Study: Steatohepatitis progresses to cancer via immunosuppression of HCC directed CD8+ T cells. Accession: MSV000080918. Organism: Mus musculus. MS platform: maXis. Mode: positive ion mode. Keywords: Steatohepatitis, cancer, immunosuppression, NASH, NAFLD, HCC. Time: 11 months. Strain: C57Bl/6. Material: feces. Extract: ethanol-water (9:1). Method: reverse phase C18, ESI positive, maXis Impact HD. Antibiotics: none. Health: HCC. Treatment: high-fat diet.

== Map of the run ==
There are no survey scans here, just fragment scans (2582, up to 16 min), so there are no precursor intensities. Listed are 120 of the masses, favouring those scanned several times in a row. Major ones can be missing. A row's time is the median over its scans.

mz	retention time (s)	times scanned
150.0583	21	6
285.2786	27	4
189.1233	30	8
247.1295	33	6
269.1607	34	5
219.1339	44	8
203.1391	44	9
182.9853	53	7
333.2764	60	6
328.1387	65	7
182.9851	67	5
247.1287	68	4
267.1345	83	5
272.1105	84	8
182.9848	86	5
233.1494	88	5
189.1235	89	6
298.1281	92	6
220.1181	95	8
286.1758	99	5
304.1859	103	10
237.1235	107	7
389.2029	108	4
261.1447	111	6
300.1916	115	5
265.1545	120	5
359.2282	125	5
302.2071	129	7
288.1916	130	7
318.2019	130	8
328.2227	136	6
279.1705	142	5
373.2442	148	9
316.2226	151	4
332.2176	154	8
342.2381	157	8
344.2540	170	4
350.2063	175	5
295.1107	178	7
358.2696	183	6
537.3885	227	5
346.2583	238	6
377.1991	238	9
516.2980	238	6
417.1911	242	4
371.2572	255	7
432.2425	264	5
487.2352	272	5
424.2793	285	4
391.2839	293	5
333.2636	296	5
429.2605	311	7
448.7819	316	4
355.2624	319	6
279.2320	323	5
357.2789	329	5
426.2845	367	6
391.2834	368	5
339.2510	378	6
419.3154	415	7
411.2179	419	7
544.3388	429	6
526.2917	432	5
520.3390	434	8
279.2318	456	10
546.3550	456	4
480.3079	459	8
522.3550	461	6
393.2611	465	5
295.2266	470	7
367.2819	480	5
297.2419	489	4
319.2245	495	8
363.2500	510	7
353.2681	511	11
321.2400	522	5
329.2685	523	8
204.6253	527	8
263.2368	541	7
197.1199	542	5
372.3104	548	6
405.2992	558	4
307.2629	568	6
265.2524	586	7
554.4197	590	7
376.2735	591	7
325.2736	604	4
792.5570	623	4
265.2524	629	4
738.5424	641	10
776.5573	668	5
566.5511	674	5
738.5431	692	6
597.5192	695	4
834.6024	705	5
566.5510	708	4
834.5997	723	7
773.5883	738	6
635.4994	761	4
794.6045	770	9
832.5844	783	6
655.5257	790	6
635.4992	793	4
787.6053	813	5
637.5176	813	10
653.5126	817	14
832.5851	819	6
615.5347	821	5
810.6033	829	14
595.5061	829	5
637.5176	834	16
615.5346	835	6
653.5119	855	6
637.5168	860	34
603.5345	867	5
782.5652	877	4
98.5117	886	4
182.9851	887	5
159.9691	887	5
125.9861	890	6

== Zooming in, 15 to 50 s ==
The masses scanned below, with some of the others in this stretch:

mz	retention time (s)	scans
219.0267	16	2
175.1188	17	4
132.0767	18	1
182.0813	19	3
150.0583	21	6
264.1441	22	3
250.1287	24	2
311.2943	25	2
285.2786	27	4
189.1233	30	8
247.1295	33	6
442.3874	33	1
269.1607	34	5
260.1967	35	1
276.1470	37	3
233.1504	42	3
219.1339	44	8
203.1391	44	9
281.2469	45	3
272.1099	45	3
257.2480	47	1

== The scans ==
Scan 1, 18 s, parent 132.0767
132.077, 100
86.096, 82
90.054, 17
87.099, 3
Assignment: Composition C4H10N3O2+; not identified further.

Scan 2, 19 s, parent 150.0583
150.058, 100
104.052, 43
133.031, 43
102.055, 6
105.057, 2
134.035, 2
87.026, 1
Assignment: Methionine, CSCCC(N)C(=O)O; C5H11NO2S, [M+H]+. No standard was run. Likely class: Carboxylic acids and derivatives.
Ranked candidates for C5H11NO2S [M+H]+: Methionine, CSCCC(N)C(=O)O: 91%; none of these: 9%
Annotated peaks: 102.055: C4H8NO2+ (CH4S lost); 104.052: C4H10NS+ (CH2O2 lost); 133.031: C5H9O2S+ (NH3 lost); 150.058: C5H12NO2S+ (precursor)

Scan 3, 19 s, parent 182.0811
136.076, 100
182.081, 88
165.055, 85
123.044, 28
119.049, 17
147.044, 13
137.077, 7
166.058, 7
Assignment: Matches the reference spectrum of Tyrosine. Formula C9H11NO3, ion [M+H]+, structure NC(Cc1ccc(O)cc1)C(=O)O. Belongs to Organic acids and derivatives > Carboxylic acids and derivatives.
Annotated peaks: 119.049: C8H7O+ (CH5NO2 lost); 123.044: C7H7O2+ (C2H5NO lost); 136.076: C8H10NO+ (CH2O2 lost); 147.044: C9H7O2+ (H2O + NH3 lost); 165.055: C9H9O3+ (NH3 lost); 182.081: C9H12NO3+ (precursor)

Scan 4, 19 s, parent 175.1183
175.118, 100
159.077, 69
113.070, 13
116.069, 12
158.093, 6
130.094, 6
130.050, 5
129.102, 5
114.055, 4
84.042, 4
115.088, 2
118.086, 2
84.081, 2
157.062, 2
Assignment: Composition C6H15N4O2+; not identified further.

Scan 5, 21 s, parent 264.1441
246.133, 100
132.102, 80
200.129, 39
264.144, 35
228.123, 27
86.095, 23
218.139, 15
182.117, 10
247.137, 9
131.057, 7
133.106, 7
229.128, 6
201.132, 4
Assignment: Likely formula C11H21NO6 ([M+H]+, ion C11H22NO6+). Likely class: Carboxylic acids and derivatives.
Ranked candidates for C11H21NO6 [M+H]+: CC(C)CC(NCC(=O)C(O)C(O)CO)C(=O)O: 19%; CC(C)CC(NCC1(O)OCC(O)C1O)C(=O)O (in silico): 11%; CCC(C)C(NCC(=O)C(O)C(O)CO)C(=O)O: 4%; none of these: 66%
Annotated peaks: 132.102: C6H14NO2+; 182.117: C10H16NO2+; 200.129: C10H18NO3+ (CH2O2 + H2O lost); 218.139: C10H20NO4+ (CH2O2 lost); 228.123: C11H18NO4+ (2 H2O lost); 246.133: C11H20NO5+ (H2O lost); 264.144: C11H22NO6+ (precursor)

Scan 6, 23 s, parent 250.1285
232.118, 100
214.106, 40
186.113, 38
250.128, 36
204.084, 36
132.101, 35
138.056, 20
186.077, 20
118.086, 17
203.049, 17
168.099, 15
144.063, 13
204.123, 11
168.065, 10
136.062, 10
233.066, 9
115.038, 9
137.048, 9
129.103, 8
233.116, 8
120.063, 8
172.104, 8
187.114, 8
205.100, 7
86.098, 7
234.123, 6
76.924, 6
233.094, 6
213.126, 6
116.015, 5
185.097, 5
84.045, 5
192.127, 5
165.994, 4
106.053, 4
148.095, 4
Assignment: Best ion formula, uncertain: C10H20NO6+. A better scan would help confirm this.
Annotated peaks: 84.045: C4H6NO+; 118.086: C5H12NO2+; 168.065: C8H10NO3+; 186.077: C8H12NO4+; 186.113: C9H16NO3+ (CH2O2 + H2O lost); 204.123: C9H18NO4+ (CH2O2 lost); 232.118: C10H18NO5+ (H2O lost); 250.128: C10H20NO6+ (precursor)

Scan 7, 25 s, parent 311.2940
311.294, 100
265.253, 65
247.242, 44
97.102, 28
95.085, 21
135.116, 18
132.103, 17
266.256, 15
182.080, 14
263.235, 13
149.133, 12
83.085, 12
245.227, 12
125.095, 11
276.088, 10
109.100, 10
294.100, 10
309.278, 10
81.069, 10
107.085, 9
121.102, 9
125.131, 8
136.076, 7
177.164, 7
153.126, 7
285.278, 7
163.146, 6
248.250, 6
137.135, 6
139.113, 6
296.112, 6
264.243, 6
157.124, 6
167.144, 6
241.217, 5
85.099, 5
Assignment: Likely formula C20H38O2 ([M+H]+, ion C20H39O2+). Likely class: Fatty Acyls.
Annotated peaks: 81.069: C6H9+; 83.085: C6H11+; 95.085: C7H11+; 97.102: C7H13+; 107.085: C8H11+; 121.102: C9H13+; 125.095: C8H13O+; 135.116: C10H15+; 149.133: C11H17+; 153.126: C10H17O+; 167.144: C11H19O+; 241.217: C15H29O2+ (C5H10 lost); 245.227: C18H29+; 247.242: C18H31+; 265.253: C18H33O+ (C2H6O lost); 285.278: C18H37O2+ (C2H2 lost); 311.294: C20H39O2+ (precursor)

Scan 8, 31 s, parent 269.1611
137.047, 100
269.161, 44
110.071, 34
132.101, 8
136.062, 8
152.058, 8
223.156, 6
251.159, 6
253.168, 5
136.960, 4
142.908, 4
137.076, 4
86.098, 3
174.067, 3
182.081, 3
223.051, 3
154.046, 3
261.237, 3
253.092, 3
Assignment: Likely formula C12H20N4O3 ([M+H]+, ion C12H21N4O3+). A better scan would help confirm this.
Ranked candidates for C12H20N4O3 [M+H]+: Histidinyl-Leucine, CC(C)CC(NC(=O)C(N)Cc1c[nH]cn1)C(=O)O: 16%; Histidinyl-Isoleucine, CCC(C)C(NC(=O)C(N)Cc1c[nH]cn1)C(=O)O: 10%; CC(C)CC(NC(=O)C(N)Cn1cccn1)C(=O)O (in silico): 3%; none of these: 71%
Annotated peaks: 110.071: C5H8N3+; 223.156: C11H19N4O+ (CH2O2 lost); 269.161: C12H21N4O3+ (precursor)

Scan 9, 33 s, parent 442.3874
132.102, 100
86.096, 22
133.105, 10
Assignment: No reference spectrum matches. Ranked ion formulas (unconfirmed): C26H52NO4+ 0.42. Small ions: 132.102 C6H14NO2+, 86.096 C5H12N+. Often a marker: 86.096 (leucine or isoleucine immonium); isomers are possible.

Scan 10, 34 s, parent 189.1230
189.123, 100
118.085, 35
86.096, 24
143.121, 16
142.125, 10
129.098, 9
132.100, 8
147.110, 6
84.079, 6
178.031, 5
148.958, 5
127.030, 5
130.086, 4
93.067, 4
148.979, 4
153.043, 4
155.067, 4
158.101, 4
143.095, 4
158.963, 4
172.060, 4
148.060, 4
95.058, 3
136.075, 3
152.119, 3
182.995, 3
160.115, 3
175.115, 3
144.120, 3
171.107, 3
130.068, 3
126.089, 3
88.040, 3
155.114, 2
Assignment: Likely formula C8H16N2O3 ([M+H]+, ion C8H17N2O3+).

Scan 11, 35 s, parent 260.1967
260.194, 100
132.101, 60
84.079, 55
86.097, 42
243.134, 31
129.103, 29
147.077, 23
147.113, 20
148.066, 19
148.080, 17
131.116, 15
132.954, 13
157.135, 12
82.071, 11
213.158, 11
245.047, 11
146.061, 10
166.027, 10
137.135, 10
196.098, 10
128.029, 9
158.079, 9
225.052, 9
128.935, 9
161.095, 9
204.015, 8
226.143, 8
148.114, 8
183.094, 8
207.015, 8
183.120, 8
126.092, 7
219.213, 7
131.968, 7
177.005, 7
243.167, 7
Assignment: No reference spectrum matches. No confident formula. Small ions: 147.077 C5H11N2O3+, 86.097 C5H12N+. Often a marker: 86.097 (leucine or isoleucine immonium); isomers are possible.

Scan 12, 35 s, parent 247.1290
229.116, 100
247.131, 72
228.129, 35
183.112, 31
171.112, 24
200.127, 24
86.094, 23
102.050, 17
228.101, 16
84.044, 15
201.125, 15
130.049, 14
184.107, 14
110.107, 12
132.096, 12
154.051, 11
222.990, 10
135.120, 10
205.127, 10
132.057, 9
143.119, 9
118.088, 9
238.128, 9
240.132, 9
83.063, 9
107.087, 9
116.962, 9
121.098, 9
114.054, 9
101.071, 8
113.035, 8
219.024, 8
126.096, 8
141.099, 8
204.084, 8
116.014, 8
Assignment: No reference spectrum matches. No confident formula. Losses from the precursor: CH2O2 to 201.125. Small ions: 113.035 C4H5N2O2+, 101.071 C4H9N2O+, 84.044 C4H6NO+. Often a marker: 84.044 (glutamate or glutamine fragment); isomers are possible.

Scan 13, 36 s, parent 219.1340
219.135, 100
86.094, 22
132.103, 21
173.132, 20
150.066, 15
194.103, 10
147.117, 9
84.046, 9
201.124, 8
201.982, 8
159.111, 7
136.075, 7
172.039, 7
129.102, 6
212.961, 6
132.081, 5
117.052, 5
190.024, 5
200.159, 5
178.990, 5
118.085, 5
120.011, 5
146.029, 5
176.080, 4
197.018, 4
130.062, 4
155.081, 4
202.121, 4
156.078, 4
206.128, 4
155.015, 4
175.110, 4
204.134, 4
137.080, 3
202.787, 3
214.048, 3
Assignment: Best ion formula, uncertain: C9H19N2O4+.

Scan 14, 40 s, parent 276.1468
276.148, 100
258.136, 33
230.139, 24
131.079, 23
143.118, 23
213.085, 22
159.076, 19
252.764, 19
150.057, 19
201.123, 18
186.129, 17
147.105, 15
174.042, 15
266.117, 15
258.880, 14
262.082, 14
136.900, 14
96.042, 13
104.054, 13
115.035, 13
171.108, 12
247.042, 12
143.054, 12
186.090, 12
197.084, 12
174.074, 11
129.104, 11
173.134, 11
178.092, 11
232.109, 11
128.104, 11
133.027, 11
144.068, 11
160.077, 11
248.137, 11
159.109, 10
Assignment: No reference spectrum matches. No confident formula. Losses from the precursor: H2O to 258.136, C5H7NO3 to 147.105. Small ions: 143.118 C7H15N2O+.

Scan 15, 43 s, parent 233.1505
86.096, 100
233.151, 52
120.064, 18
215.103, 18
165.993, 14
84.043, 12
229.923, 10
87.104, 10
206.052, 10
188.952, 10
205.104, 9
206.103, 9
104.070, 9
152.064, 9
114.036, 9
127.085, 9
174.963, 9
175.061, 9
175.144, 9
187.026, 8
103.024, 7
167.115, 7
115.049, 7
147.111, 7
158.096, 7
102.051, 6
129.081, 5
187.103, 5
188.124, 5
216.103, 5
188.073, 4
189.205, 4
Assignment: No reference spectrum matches. No confident formula. Small ions: 158.096 C11H12N+, 104.070 C4H10NO2+, 86.096 C5H12N+. Often a marker: 86.096 (leucine or isoleucine immonium); isomers are possible.

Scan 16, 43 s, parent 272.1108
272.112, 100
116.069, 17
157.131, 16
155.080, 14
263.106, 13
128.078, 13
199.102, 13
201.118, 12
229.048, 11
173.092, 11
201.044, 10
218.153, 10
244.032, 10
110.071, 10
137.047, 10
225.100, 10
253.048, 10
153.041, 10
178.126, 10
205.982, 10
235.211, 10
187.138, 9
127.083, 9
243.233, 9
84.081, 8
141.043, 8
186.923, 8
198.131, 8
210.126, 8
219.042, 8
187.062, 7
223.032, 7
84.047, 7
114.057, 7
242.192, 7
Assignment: Best ion formula, uncertain: C10H19NNaO6+. Another ion of the same compound would help confirm this.

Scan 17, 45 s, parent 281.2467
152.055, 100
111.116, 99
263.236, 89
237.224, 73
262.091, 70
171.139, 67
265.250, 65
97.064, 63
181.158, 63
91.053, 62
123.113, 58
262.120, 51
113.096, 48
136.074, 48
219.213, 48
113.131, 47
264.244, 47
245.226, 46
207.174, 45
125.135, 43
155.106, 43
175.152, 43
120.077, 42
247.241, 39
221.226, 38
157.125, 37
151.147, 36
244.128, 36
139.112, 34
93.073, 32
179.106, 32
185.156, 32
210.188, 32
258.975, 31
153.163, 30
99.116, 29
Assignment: Best ion formula, uncertain: C18H33O2+.

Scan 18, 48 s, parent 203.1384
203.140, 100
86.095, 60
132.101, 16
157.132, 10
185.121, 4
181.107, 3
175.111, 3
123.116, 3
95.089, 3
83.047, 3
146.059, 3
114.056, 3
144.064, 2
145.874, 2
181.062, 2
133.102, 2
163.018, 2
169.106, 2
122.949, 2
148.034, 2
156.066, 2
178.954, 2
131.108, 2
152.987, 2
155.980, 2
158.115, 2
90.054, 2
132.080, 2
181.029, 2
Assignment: Likely formula C9H18N2O3 ([M+H]+, ion C9H19N2O3+).

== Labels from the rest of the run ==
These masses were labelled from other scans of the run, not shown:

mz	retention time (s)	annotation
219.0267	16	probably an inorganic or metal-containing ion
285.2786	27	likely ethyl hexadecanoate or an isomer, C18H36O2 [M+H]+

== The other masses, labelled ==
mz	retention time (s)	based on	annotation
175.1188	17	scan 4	probably C6H15N4O2+
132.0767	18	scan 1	probably C4H10N3O2+
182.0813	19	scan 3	putatively Tyrosine, C9H11NO3 [M+H]+
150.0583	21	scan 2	Methionine, C5H11NO2S [M+H]+
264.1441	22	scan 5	probably C11H21NO6 [M+H]+
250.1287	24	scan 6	tentatively C10H20NO6+
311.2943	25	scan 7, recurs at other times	probably C20H38O2 [M+H]+ (perhaps background, or a peak's tail)
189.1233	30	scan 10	probably C8H16N2O3 [M+H]+
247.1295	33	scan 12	unknown
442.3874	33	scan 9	unknown
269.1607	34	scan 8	probably C12H20N4O3 [M+H]+
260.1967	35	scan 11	unknown
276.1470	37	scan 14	unknown
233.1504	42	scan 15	unknown
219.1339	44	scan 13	tentatively C9H19N2O4+
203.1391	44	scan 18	probably C9H18N2O3 [M+H]+
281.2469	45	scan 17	tentatively C18H33O2+
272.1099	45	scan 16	tentatively C10H19NNaO6+
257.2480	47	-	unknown